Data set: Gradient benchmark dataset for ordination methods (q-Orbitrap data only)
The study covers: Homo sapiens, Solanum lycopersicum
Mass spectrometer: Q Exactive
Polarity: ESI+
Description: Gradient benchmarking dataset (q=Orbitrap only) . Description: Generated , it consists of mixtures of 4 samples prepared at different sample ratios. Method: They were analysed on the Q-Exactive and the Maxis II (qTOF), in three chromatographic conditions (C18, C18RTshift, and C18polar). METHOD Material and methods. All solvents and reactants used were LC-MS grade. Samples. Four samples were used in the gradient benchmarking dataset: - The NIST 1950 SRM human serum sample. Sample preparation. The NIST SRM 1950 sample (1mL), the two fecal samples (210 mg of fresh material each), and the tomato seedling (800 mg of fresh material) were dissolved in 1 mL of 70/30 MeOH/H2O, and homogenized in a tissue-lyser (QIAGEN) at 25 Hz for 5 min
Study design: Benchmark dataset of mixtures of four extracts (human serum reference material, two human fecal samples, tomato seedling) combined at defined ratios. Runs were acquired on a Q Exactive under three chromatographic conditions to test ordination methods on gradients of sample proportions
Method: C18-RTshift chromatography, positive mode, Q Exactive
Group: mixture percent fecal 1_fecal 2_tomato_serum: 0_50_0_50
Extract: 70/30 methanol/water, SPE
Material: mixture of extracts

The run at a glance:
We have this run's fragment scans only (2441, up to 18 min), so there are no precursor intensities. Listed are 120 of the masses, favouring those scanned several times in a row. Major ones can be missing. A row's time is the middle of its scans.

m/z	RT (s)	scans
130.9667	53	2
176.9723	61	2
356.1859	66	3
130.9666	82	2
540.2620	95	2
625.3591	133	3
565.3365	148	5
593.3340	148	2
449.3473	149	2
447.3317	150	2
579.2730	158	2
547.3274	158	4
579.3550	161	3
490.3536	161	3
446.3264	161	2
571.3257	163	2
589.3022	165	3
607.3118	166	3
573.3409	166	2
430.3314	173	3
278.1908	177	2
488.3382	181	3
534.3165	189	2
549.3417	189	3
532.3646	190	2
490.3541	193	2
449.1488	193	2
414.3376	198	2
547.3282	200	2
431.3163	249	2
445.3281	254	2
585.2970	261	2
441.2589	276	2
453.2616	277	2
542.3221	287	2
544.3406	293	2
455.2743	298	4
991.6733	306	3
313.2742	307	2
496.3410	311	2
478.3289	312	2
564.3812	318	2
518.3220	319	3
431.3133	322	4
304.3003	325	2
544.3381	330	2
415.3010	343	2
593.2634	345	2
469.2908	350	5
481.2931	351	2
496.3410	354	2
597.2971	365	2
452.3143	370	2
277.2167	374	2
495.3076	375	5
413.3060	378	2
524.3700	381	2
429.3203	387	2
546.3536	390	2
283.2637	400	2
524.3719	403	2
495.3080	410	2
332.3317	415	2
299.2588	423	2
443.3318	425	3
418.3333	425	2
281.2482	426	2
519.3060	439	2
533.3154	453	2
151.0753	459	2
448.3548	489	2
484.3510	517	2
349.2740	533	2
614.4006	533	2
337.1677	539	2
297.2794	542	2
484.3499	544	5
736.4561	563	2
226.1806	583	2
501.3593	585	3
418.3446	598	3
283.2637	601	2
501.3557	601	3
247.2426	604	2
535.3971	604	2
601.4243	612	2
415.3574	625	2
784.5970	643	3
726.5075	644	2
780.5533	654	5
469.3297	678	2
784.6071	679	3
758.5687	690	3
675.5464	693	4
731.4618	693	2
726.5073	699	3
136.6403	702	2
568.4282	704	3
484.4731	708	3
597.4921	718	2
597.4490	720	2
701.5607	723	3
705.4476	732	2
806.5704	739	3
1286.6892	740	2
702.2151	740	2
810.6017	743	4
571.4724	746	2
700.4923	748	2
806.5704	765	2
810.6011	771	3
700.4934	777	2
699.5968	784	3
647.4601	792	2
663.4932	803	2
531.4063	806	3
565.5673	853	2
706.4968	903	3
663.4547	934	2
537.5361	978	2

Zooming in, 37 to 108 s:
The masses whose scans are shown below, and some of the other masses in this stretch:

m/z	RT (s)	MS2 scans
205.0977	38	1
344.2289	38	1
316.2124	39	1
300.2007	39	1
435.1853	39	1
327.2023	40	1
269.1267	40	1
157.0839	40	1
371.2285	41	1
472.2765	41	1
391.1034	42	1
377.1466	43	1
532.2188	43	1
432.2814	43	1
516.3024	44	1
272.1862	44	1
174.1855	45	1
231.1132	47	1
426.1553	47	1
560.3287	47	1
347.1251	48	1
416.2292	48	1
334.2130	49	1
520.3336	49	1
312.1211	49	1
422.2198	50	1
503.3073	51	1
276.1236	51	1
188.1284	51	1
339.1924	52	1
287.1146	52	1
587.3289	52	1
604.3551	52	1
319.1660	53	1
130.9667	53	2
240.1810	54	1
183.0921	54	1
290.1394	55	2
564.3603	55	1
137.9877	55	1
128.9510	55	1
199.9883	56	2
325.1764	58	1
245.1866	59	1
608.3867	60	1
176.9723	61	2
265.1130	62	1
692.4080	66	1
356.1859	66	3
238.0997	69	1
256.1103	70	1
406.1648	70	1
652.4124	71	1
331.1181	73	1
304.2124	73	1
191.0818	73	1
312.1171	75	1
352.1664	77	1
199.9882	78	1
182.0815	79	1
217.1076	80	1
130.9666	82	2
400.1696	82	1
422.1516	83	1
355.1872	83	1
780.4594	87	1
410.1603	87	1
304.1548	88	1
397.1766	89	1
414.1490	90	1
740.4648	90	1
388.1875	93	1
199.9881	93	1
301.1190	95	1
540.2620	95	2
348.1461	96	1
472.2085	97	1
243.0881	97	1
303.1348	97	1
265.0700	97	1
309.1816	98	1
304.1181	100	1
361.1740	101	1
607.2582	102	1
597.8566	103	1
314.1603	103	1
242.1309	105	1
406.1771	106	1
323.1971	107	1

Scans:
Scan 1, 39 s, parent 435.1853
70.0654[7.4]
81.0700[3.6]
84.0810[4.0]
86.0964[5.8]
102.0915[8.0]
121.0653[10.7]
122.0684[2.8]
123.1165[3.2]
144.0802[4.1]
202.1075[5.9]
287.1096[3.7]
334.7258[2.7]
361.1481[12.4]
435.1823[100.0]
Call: By mass alone: 123.1165 C9H15+, 121.0653 C8H9O+, 102.0915 C5H12NO+, 86.0964 C5H12N+, 84.0810 C5H10N+, 81.0700 C6H9+, 70.0654 C4H8N+.

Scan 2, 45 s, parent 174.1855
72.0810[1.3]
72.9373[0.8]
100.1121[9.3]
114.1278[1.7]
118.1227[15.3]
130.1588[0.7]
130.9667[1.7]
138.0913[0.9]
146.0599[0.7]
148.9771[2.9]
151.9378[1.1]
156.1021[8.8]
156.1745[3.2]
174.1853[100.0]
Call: Likely formula C10H23NO ([M+H]+, ion C10H24NO+). The call may need more than this one scan.
Ranked candidates for C10H23NO [M+H]+: 0.37 2-(dibutylamino)ethanol, CCCCN(CCO)CCCC | 0.63 not listed
Peak formulas, by exact mass: 72.0810 C4H10N+ (C6H14O lost) | 100.1121 C6H14N+ (C4H10O lost) | 114.1278 C7H16N+ (C3H8O lost) | 118.1227 C6H16NO+ (C4H8 lost) | 130.1588 C8H20N+ (C2H4O lost) | 156.1745 C10H22N+ (H2O lost) | 174.1853 precursor

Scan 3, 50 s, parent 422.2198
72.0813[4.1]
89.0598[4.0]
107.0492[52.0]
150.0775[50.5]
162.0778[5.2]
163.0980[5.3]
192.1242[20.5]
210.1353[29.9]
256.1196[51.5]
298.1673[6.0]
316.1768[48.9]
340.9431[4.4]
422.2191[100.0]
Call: Ion formula probably C23H28N5O3+.
Peak formulas, by exact mass: 72.0813 C4H10N+ | 107.0492 C7H7O+ | 150.0775 C6H8N5+ | 162.0778 C7H8N5+ | 163.0980 C8H11N4+ | 192.1242 C9H14N5+ | 210.1353 C9H16N5O+ | 256.1196 C13H14N5O+ (C10H14O2 lost) | 298.1673 C16H20N5O+ (C7H8O2 lost) | 316.1768 C16H22N5O2+ (C7H6O lost) | 422.2191 precursor

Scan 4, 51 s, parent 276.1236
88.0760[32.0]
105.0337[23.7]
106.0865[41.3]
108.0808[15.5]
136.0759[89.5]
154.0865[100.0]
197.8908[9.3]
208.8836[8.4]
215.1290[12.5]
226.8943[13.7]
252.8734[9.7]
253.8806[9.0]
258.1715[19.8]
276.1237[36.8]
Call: Likely formula C15H17NO4 ([M+H]+, ion C15H18NO4+). Class: Benzene and substituted derivatives.
Ranked candidates for C15H17NO4 [M+H]+: 0.44 3-benzoyloxy-8-azabicyclo[3.2.1]octane-2-carboxylic acid, O=C(OC1CC2CCC(N2)C1C(=O)O)c1ccccc1 | 0.56 not listed
Peak formulas, by exact mass: 88.0760 C4H10NO+ (C11H8O3 lost) | 105.0337 C7H5O+ (C8H13NO3 lost) | 106.0865 C4H12NO2+ (C11H6O2 lost) | 108.0808 C7H10N+ (C8H8O4 lost) | 136.0759 C8H10NO+ (C7H8O3 lost) | 154.0865 C8H12NO2+ (C7H6O2 lost) | 276.1237 precursor

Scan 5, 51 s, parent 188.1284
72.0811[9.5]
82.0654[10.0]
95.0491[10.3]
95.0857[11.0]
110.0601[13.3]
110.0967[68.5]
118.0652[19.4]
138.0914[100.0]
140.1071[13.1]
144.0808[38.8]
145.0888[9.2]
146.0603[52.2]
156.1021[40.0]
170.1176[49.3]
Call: Likely formula C9H17NO3 ([M+H]+, ion C9H18NO3+).
Peak formulas, by exact mass: 72.0811 C4H10N+ (C5H8O3 lost) | 82.0654 C5H8N+ (C4H10O3 lost) | 95.0491 C6H7O+ | 95.0857 C7H11+ (C2H7NO3 lost) | 110.0601 C6H8NO+ | 110.0967 C7H12N+ (C2H6O3 lost) | 118.0652 C8H8N+ | 138.0914 C8H12NO+ | 140.1071 C8H14NO+ (CH4O2 lost) | 156.1021 C8H14NO2+ (CH4O lost) | 170.1176 C9H16NO2+ (H2O lost)

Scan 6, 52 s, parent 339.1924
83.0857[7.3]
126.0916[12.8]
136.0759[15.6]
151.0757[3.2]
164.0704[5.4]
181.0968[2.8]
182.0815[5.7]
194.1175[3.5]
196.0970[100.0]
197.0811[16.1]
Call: Tentative formulas, best first: C17H27N2O5+ 0.84. If C17H27N2O5+: assigned product ions: 197.0811 C10H13O4+, 196.0970 C10H14NO3+, 182.0815 C9H12NO3+, 164.0704 C9H10NO2+, 136.0759 C8H10NO+, 126.0916 C7H12NO+, 83.0857 C6H11+.

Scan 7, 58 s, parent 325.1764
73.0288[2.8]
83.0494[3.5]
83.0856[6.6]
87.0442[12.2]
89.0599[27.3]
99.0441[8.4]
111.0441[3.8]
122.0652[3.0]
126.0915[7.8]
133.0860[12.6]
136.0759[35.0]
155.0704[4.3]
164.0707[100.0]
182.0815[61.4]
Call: Ion formula probably C16H25N2O5+. The call may need more than this one scan.
Peak formulas, by exact mass: 83.0856 C6H11+ | 87.0442 C4H7O2+ | 89.0599 C4H9O2+ | 99.0441 C5H7O2+ | 126.0915 C7H12NO+ (C9H13NO4 lost) | 133.0860 C6H13O3+ (C10H12N2O2 lost) | 136.0759 C8H10NO+ (C8H15NO4 lost) | 155.0704 C8H11O3+ (C8H14N2O2 lost) | 164.0707 C9H10NO2+ (C7H15NO3 lost) | 182.0815 C9H12NO3+ (C7H13NO2 lost)

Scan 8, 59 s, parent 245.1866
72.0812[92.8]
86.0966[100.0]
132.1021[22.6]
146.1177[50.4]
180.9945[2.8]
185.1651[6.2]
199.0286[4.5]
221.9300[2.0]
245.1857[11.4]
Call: Likely formula C12H24N2O3 ([M+H]+, ion C12H25N2O3+). Class: Carboxylic acids and derivatives.
Peak formulas, by exact mass: 72.0812 C4H10N+ (C8H15NO3 lost) | 86.0966 C5H12N+ (C7H13NO3 lost) | 132.1021 C6H14NO2+ (C6H11NO lost) | 146.1177 C7H16NO2+ (C5H9NO lost) | 185.1651 C10H21N2O+ (C2H4O2 lost) | 245.1857 precursor

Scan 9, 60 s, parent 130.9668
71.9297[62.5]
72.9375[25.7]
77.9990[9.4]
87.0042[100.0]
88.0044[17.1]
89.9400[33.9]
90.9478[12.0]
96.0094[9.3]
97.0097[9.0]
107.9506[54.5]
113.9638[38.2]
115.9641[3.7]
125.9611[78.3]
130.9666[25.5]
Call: Probably not a sample metabolite as such: iron adduct ion, FeC2H5NO2+.

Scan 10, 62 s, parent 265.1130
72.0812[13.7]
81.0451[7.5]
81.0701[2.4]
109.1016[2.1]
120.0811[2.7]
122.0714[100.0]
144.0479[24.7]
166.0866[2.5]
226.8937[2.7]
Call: Ion formula C12H17N4OS+; adduct and structure open.
Peak formulas, by exact mass: 72.0812 C4H10N+ (C8H7N3OS lost) | 81.0451 C4H5N2+ (C8H12N2OS lost) | 122.0714 C6H8N3+ (C6H9NOS lost) | 144.0479 C6H10NOS+ (C6H7N3 lost)

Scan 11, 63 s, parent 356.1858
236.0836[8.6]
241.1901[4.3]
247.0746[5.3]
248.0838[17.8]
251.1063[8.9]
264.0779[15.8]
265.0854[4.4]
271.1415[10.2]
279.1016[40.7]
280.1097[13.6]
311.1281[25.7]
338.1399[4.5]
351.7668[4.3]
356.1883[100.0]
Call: Tentative formulas, best first: C21H26NO4+ 0.79. If C21H26NO4+: peaks explained: 311.1281 C19H19O4+, 279.1016 C18H15O3+, 251.1063 C17H15O2+. Precursor loses C2H7N to 311.1281.

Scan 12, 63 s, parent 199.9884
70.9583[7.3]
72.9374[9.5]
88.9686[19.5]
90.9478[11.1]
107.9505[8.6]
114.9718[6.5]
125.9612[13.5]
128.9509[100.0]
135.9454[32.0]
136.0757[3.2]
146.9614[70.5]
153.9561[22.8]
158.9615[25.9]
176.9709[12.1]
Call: Reads as inorganic or metal-containing ion.

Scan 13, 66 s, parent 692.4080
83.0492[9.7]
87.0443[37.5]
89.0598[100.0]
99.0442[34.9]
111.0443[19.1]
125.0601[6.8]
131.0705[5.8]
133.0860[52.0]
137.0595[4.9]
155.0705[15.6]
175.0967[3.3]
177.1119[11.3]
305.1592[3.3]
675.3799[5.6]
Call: Likely formula C30H58O16 ([M+NH4]+, ion C30H62NO16+).
Peak formulas, by exact mass: 83.0492 C5H7O+ | 87.0443 C4H7O2+ | 89.0598 C4H9O2+ | 99.0442 C5H7O2+ | 111.0443 C6H7O2+ | 125.0601 C7H9O2+ | 131.0705 C6H11O3+ | 133.0860 C6H13O3+ | 137.0595 C8H9O2+ | 155.0705 C8H11O3+ | 177.1119 C8H17O4+ | 675.3799 C30H59O16+ (NH3 lost)

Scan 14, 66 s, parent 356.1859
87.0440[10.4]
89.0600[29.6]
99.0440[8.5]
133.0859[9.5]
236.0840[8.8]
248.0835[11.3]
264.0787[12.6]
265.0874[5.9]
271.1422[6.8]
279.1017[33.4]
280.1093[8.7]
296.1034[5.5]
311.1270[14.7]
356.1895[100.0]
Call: Precursor loses C2H7N to 311.1270. By mass alone: 133.0859 C6H13O3+, 99.0440 C5H7O2+, 89.0600 C4H9O2+, 87.0440 C4H7O2+.

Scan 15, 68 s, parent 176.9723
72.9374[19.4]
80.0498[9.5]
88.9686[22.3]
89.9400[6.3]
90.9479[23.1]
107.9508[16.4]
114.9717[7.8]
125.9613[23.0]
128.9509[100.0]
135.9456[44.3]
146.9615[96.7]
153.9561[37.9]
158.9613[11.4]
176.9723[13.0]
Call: Reads as inorganic or metal-containing ion.

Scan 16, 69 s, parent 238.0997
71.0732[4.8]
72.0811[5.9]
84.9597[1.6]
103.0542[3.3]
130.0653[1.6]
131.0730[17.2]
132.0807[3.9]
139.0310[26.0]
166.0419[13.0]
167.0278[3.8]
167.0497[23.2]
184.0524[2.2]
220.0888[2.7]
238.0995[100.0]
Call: Ion formula C13H17ClNO+; adduct and structure open.
Peak formulas, by exact mass: 72.0811 C4H10N+ (C9H7ClO lost) | 103.0542 C8H7+ (C5H10ClNO lost) | 130.0653 C9H8N+ (C4H9ClO lost) | 131.0730 C9H9N+• | 132.0807 C9H10N+ (C4H7ClO lost) | 139.0310 C8H8Cl+ (C5H9NO lost) | 166.0419 C9H9ClN+ (C4H8O lost) | 167.0497 C9H10ClN+• | 184.0524 C9H11ClNO+ (C4H6 lost) | 220.0888 C13H15ClN+ (H2O lost) | 238.0995 precursor

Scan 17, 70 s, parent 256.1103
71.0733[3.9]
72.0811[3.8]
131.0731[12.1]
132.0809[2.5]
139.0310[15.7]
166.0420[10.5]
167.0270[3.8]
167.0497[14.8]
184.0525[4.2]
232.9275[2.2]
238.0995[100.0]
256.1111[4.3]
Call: Neutral formula C13H18ClNO2 ([M+H]+); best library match Radafaxine, SMILES CC1NC(C)(C)COC1(O)c1cccc(Cl)c1. The spectrum does not separate it from hydroxybupropion (CC(NC(C)(C)CO)C(=O)c1cccc(Cl)c1).
Peak formulas, by exact mass: 72.0811 C4H10N+ (C9H9ClO2 lost) | 131.0731 C9H9N+• | 132.0809 C9H10N+ (C4H9ClO2 lost) | 139.0310 C8H8Cl+ (C5H11NO2 lost) | 166.0420 C9H9ClN+ (C4H10O2 lost) | 167.0270 C9H8ClO+ (C4H11NO lost) | 167.0497 C9H10ClN+• | 184.0525 C9H11ClNO+ (C4H8O lost) | 238.0995 C13H17ClNO+ (H2O lost) | 256.1111 precursor

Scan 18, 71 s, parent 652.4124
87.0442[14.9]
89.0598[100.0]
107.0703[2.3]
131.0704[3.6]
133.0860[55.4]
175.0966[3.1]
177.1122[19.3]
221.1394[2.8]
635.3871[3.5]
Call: C28H58O15, [M+NH4]+: HO-PEG14-OH or an isomer (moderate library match). C(COCCOCCOCCOCCOCCOCCOCCOCCO)OCCOCCOCCOCCOCCO.
Peak formulas, by exact mass: 87.0442 C4H7O2+ | 89.0598 C4H9O2+ | 131.0704 C6H11O3+ | 133.0860 C6H13O3+ | 175.0966 C8H15O4+ | 177.1122 C8H17O4+ | 221.1394 C10H21O5+ | 635.3871 C28H59O15+ (NH3 lost)

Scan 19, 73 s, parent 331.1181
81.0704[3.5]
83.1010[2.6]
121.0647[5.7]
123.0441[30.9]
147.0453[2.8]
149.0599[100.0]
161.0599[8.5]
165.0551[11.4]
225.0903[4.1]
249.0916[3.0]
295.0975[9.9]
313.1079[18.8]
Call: Likely formula C18H18O6 ([M+H]+, ion C18H19O6+). Class: Furanoid lignans.
Ranked candidates for C18H18O6 [M+H]+: 0.13 3,4-bis[(3,4-dihydroxyphenyl)methyl]oxolan-2-one, O=C1OCC(Cc2ccc(O)c(O)c2)C1Cc1ccc(O)c(O)c1 | 0.06 O=C1OCC(Cc2cc(O)cc(O)c2)C1Cc1cc(O)cc(O)c1 (in silico) | 0.81 not listed
Peak formulas, by exact mass: 121.0647 C8H9O+ | 123.0441 C7H7O2+ | 149.0599 C9H9O2+ (C9H10O4 lost) | 161.0599 C10H9O2+ (C8H10O4 lost) | 165.0551 C9H9O3+ (C9H10O3 lost) | 295.0975 C18H15O4+ (2 H2O lost) | 313.1079 C18H17O5+ (H2O lost)

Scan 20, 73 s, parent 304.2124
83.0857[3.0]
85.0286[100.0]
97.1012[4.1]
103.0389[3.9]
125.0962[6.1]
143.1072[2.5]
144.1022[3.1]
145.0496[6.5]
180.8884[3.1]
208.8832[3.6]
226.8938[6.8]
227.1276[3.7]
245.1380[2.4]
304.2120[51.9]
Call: [M+H]+ of CAR 8:0;O, C15H29NO5 (rule-based lipid annotation).
Peak formulas, by exact mass: 85.0286 C4H5O2+ | 97.1012 C7H13+ | 125.0962 C8H13O+ (C7H17NO4 lost) | 145.0496 C6H9O4+ (C9H21NO lost) | 304.2120 precursor

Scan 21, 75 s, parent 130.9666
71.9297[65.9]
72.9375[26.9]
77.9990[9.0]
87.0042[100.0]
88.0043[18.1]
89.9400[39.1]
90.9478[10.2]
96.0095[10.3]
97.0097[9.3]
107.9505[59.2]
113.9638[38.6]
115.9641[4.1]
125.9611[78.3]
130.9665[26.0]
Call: Probably not a sample metabolite as such: iron adduct ion, FeC2H5NO2+.

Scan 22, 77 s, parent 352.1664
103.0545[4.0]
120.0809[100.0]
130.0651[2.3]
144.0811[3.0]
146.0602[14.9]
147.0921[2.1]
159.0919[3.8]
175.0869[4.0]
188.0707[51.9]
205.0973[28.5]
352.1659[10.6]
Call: Level 2: H-phe-trp-oh | C20H21N3O3 | [M+H]+ | NC(Cc1ccccc1)C(=O)NC(Cc1c[nH]c2ccccc12)C(=O)O.
Peak formulas, by exact mass: 103.0545 C8H7+ | 120.0809 C8H10N+ phenylalanine immonium | 130.0651 C9H8N+ indolylmethyl (quinolinium) | 146.0602 C9H8NO+ | 159.0919 C10H11N2+ tryptophan immonium | 175.0869 C10H11N2O+ (C10H11NO2 lost) | 188.0707 C11H10NO2+ (C9H12N2O lost) | 205.0973 C11H13N2O2+ (C9H9NO lost) | 352.1659 precursor

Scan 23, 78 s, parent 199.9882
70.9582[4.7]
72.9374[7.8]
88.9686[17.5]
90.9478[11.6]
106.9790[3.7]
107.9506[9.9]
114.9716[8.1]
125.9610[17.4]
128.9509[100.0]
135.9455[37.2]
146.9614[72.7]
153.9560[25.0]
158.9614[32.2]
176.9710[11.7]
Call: Reads as inorganic or metal-containing ion.

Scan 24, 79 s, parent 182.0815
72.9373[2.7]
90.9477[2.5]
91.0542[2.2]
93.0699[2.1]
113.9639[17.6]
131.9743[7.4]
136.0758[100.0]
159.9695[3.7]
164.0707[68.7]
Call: Likely formula C9H11NO3 ([M+H]+, ion C9H12NO3+).
Peak formulas, by exact mass: 136.0758 C8H10NO+ (CH2O2 lost) | 164.0707 C9H10NO2+ (H2O lost)

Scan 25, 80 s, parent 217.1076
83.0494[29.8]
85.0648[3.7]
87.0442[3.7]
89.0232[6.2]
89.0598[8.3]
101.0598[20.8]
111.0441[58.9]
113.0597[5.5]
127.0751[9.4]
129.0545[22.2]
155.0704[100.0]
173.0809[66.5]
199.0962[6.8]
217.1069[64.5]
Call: Ion formula C10H17O5+; adduct and structure open.
Peak formulas, by exact mass: 83.0494 C5H7O+ (C5H10O4 lost) | 89.0232 C3H5O3+ (C7H12O2 lost) | 89.0598 C4H9O2+ (C6H8O3 lost) | 101.0598 C5H9O2+ (C5H8O3 lost) | 111.0441 C6H7O2+ (C4H10O3 lost) | 113.0597 C6H9O2+ (C4H8O3 lost) | 127.0751 C7H11O2+ (C3H6O3 lost) | 129.0545 C6H9O3+ (C4H8O2 lost) | 155.0704 C8H11O3+ (C2H6O2 lost) | 173.0809 C8H13O4+ (C2H4O lost) | 199.0962 C10H15O4+ (H2O lost) | 217.1069 precursor

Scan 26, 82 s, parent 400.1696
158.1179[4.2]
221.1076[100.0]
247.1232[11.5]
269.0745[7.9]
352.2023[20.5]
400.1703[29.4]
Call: Quetiapine Sulfoxide, C21H25N3O3S, [M+H]+, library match (level 2). SMILES [O-][S+]1c2ccccc2N=C(N2CCN(CCOCCO)CC2)c2ccccc21.
Peak formulas, by exact mass: 158.1179 C8H16NO2+ | 221.1076 C15H13N2+ (C6H13NO3S lost) | 247.1232 C17H15N2+ (C4H11NO3S lost) | 269.0745 C15H13N2OS+ (C6H13NO2 lost) | 352.2023 C21H26N3O2+ (OS lost) | 400.1703 precursor

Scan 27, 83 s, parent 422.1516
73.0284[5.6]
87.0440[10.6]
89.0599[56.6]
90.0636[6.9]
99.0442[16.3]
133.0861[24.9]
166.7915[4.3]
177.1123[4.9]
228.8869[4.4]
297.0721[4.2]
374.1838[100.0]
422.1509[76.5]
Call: Elutes with scan 26, and the two masses fit one molecule, C21H25N3O3S, as [M+H]+ there and [M+Na]+ here. Best structure, with high confidence: Quetiapine Sulfoxide, [O-][S+]1c2ccccc2N=C(N2CCN(CCOCCO)CC2)c2ccccc21 (C21H25N3O3S, [M+Na]+). Another ion of the same compound would help confirm this.
Peak formulas, by exact mass: 73.0284 C3H5O2+ | 87.0440 C4H7O2+ | 99.0442 C5H7O2+ | 374.1838 C21H25N3NaO2+ (OS lost) | 422.1509 precursor

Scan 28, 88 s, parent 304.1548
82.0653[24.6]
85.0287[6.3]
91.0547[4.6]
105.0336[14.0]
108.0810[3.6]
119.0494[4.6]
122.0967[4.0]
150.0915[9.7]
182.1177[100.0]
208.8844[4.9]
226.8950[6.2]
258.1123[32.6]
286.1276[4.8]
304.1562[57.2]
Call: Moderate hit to Cocaine, COC(=O)C1C(OC(=O)c2ccccc2)CC2CCC1N2C; C17H21NO4 as [M+H]+. The formula is firmer than the structure.
Peak formulas, by exact mass: 82.0653 C5H8N+ | 91.0547 C7H7+ | 105.0336 C7H5O+ (C10H17NO3 lost) | 108.0810 C7H10N+ (C10H12O4 lost) | 119.0494 C8H7O+ (C9H15NO3 lost) | 122.0967 C8H12N+ (C9H10O4 lost) | 150.0915 C9H12NO+ (C8H10O3 lost) | 182.1177 C10H16NO2+ (C7H6O2 lost) | 304.1562 precursor

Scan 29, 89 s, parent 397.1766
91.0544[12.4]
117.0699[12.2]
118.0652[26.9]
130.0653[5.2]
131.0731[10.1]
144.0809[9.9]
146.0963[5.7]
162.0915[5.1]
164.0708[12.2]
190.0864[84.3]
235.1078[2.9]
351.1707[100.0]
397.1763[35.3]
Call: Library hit: Benazeprilat; C22H24N2O5; [M+H]+; O=C(O)CN1C(=O)C(NC(CCc2ccccc2)C(=O)O)CCc2ccccc21.
Peak formulas, by exact mass: 91.0544 C7H7+ benzyl/tropylium | 117.0699 C9H9+ | 118.0652 C8H8N+ | 130.0653 C9H8N+ | 131.0731 C9H9N+• | 144.0809 C10H10N+ | 146.0963 C10H12N+ | 162.0915 C10H12NO+ | 164.0708 C9H10NO2+ | 190.0864 C11H12NO2+ | 235.1078 C12H15N2O3+ (C10H10O2 lost) | 351.1707 C21H23N2O3+ (CH2O2 lost) | 397.1763 precursor

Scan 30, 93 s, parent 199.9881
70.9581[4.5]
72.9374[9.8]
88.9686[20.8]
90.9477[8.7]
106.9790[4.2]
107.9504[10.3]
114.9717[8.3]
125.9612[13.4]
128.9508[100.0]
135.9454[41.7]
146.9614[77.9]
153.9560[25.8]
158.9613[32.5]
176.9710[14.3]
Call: Reads as inorganic or metal-containing ion.

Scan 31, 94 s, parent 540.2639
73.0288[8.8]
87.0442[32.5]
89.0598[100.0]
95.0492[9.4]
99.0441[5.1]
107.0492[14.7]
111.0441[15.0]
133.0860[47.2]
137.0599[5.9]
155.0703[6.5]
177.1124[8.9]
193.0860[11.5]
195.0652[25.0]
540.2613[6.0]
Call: Tentative formulas, best first: C27H42NO8S+ 0.84. If C27H42NO8S+: assigned product ions: 195.0652 C10H11O4+, 193.0860 C11H13O3+, 155.0703 C8H11O3+, 137.0599 C8H9O2+, 111.0441 C6H7O2+, 107.0492 C7H7O+, 99.0441 C5H7O2+, 95.0492 C6H7O+, 87.0442 C4H7O2+, 73.0288 C3H5O2+.

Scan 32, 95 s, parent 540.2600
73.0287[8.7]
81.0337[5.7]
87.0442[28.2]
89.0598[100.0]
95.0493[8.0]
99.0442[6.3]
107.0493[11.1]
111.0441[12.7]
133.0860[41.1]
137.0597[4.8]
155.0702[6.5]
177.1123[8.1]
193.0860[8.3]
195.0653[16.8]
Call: Tentative formulas, best first: C30H38NO8+ 0.88. If C30H38NO8+: fragments: 195.0653 C10H11O4+, 193.0860 C11H13O3+, 155.0702 C8H11O3+, 137.0597 C8H9O2+, 111.0441 C6H7O2+, 107.0493 C7H7O+, 99.0442 C5H7O2+, 95.0493 C6H7O+, 87.0442 C4H7O2+, 81.0337 C5H5O+, 73.0287 C3H5O2+.

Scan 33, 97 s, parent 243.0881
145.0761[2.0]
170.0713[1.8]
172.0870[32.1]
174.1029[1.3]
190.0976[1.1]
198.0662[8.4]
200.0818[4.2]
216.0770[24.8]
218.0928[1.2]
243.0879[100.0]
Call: Level 2: lumichrome | C12H10N4O2 | [M+H]+ | Cc1cc2nc3[nH]c(=O)[nH]c(=O)c3nc2cc1C.
Peak formulas, by exact mass: 145.0761 C9H9N2+ (C3H2N2O2 lost) | 170.0713 C10H8N3+ (C2H3NO2 lost) | 172.0870 C10H10N3+ (C2HNO2 lost) | 198.0662 C11H8N3O+ (CH3NO lost) | 200.0818 C11H10N3O+ (HNCO lost) | 216.0770 C11H10N3O2+ (HCN lost) | 243.0879 precursor

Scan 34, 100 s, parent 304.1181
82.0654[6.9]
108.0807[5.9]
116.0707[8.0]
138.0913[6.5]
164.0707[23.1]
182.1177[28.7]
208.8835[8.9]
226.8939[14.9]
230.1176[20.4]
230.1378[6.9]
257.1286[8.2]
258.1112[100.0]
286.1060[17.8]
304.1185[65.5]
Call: Precursor loses C2H2O3 to 230.1176. By mass alone: 138.0913 C8H12NO+, 116.0707 C5H10NO2+, 108.0807 C7H10N+, 82.0654 C5H8N+.

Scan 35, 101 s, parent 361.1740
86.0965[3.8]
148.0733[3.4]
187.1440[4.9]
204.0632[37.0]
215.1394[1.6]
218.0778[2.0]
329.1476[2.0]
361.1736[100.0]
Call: Tentative formulas, best first: C17H26N2NaO5+ 0.12. By mass alone: 86.0965 C5H12N+.

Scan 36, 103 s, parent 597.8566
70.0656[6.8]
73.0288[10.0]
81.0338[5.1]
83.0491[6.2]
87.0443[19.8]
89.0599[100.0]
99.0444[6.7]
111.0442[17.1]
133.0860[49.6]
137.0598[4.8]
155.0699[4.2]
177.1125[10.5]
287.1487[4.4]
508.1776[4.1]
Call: By mass alone: 133.0860 C6H13O3+, 111.0442 C6H7O2+, 99.0444 C5H7O2+, 89.0599 C4H9O2+, 87.0443 C4H7O2+, 83.0491 C5H7O+, 81.0338 C5H5O+, 73.0288 C3H5O2+, 70.0656 C4H8N+.

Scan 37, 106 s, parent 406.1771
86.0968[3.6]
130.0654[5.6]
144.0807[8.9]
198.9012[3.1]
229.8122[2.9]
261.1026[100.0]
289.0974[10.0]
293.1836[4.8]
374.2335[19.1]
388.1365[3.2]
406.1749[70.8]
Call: Likely formula C23H23N3O4 ([M+H]+, ion C23H24N3O4+). Class: Carboxylic acids and derivatives.
Peak formulas, by exact mass: 130.0654 C9H8N+ | 144.0807 C10H10N+ | 261.1026 C17H13N2O+ (C6H11NO3 lost) | 289.0974 C18H13N2O2+ (C5H11NO2 lost) | 406.1749 precursor

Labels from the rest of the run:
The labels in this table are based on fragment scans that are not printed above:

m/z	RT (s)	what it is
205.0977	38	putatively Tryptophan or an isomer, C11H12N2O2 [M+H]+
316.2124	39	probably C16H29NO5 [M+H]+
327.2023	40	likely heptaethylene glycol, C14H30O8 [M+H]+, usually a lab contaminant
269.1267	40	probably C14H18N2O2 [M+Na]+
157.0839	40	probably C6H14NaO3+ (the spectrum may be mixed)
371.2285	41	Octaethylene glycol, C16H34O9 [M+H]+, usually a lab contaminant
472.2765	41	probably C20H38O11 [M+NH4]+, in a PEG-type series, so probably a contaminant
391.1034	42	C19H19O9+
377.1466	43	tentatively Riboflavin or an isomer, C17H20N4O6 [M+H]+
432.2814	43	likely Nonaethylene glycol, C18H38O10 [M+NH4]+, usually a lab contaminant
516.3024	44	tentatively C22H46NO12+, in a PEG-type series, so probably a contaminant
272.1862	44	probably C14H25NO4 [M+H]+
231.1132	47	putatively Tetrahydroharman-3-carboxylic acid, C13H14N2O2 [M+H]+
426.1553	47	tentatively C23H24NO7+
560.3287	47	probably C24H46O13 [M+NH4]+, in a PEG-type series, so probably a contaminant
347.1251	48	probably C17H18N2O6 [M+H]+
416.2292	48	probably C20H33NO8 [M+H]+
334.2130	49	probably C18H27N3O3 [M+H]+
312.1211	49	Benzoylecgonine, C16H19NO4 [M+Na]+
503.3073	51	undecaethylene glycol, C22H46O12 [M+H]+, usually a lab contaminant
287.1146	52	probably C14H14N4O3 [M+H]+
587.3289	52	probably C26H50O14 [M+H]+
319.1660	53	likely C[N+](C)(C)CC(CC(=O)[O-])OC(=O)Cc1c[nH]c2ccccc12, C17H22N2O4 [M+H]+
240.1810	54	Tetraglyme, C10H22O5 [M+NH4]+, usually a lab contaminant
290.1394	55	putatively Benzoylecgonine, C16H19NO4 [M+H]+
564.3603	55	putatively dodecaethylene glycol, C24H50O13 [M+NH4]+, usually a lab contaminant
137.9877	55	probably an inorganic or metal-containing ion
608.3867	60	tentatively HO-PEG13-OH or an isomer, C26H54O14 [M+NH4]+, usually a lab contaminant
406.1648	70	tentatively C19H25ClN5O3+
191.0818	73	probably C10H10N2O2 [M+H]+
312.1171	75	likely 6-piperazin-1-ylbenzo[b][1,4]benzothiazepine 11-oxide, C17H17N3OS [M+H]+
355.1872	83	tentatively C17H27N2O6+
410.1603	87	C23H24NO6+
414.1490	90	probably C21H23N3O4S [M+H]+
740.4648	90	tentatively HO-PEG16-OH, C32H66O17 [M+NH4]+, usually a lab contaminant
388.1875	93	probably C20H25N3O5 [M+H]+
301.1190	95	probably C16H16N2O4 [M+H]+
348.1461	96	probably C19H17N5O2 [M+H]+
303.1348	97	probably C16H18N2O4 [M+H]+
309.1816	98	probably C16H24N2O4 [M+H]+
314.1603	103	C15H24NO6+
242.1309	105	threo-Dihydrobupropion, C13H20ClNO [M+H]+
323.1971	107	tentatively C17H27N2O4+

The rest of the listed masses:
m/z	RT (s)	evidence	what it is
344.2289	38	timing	probably [M+NH4]+ of the molecule that gives 327.2023 (likely heptaethylene glycol), usually a lab contaminant
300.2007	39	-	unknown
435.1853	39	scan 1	unknown
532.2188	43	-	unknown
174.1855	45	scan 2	probably C10H23NO [M+H]+
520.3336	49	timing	probably [M+NH4]+ of the molecule that gives 503.3073 (undecaethylene glycol), usually a lab contaminant
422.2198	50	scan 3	tentatively C23H28N5O3+
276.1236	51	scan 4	probably C15H17NO4 [M+H]+
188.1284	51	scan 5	probably C9H17NO3 [M+H]+
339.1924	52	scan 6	unknown
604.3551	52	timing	probably [M+NH4]+ of the molecule that gives 587.3289 (C26H50O14)
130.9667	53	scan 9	probably an iron adduct ion
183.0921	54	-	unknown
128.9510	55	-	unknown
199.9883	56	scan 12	probably an inorganic or metal-containing ion
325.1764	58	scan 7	tentatively C16H25N2O5+
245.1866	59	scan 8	probably C12H24N2O3 [M+H]+
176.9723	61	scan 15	probably an inorganic or metal-containing ion
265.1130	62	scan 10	C12H17N4OS+
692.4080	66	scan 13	probably C30H58O16 [M+NH4]+, in a PEG-type series, so probably a contaminant
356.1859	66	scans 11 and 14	unknown
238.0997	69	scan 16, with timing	probably [M+H-H2O]+ of the molecule that gives 256.1103 (putatively Radafaxine or an isomer)
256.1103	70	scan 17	putatively Radafaxine or an isomer, C13H18ClNO2 [M+H]+
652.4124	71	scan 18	tentatively HO-PEG14-OH or an isomer, C28H58O15 [M+NH4]+, usually a lab contaminant
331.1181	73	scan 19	probably C18H18O6 [M+H]+
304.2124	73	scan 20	CAR 8:0;O, C15H29NO5 [M+H]+
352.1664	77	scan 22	putatively H-phe-trp-oh, C20H21N3O3 [M+H]+
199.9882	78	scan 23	probably an inorganic or metal-containing ion
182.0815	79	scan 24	probably C9H11NO3 [M+H]+
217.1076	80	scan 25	C10H17O5+
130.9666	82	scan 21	probably an iron adduct ion
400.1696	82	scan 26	putatively Quetiapine Sulfoxide, C21H25N3O3S [M+H]+
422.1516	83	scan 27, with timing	probably [M+Na]+ of the molecule that gives 400.1696 (putatively Quetiapine Sulfoxide)
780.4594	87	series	likely an ethoxylated polymer, in a series 44.026 Da apart in neutral mass
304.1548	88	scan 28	tentatively Cocaine or an isomer, C17H21NO4 [M+H]+
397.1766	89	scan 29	putatively Benazeprilat, C22H24N2O5 [M+H]+
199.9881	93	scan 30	probably an inorganic or metal-containing ion
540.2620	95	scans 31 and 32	unknown
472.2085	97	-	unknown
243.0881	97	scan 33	putatively lumichrome, C12H10N4O2 [M+H]+
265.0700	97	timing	probably [M+Na]+ of the molecule that gives 243.0881 (putatively lumichrome)
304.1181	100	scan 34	unknown
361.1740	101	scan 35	unknown
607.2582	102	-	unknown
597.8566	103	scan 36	unknown
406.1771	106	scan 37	probably C23H23N3O4 [M+H]+

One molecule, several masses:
- At 40 s, 2 masses probably come from one molecule, likely heptaethylene glycol (C14H30O8), usually a lab contaminant: 327.2023 [M+H]+ and 344.2289 [M+NH4]+.
- At 51 s, 2 masses probably come from one molecule, undecaethylene glycol (C22H46O12), usually a lab contaminant: 503.3073 [M+H]+ and 520.3336 [M+NH4]+.
- At 52 s, 2 masses probably come from one molecule, C26H50O14: 587.3289 [M+H]+ and 604.3551 [M+NH4]+.
- At 70 s, 2 masses probably come from one molecule, putatively Radafaxine or an isomer (C13H18ClNO2): 256.1103 [M+H]+ and 238.0997 [M+H-H2O]+.
- At 82 s, 2 masses probably come from one molecule, putatively Quetiapine Sulfoxide (C21H25N3O3S): 400.1696 [M+H]+ and 422.1516 [M+Na]+.
- At 97 s, 2 masses probably come from one molecule, putatively lumichrome (C12H10N4O2): 243.0881 [M+H]+ and 265.0700 [M+Na]+.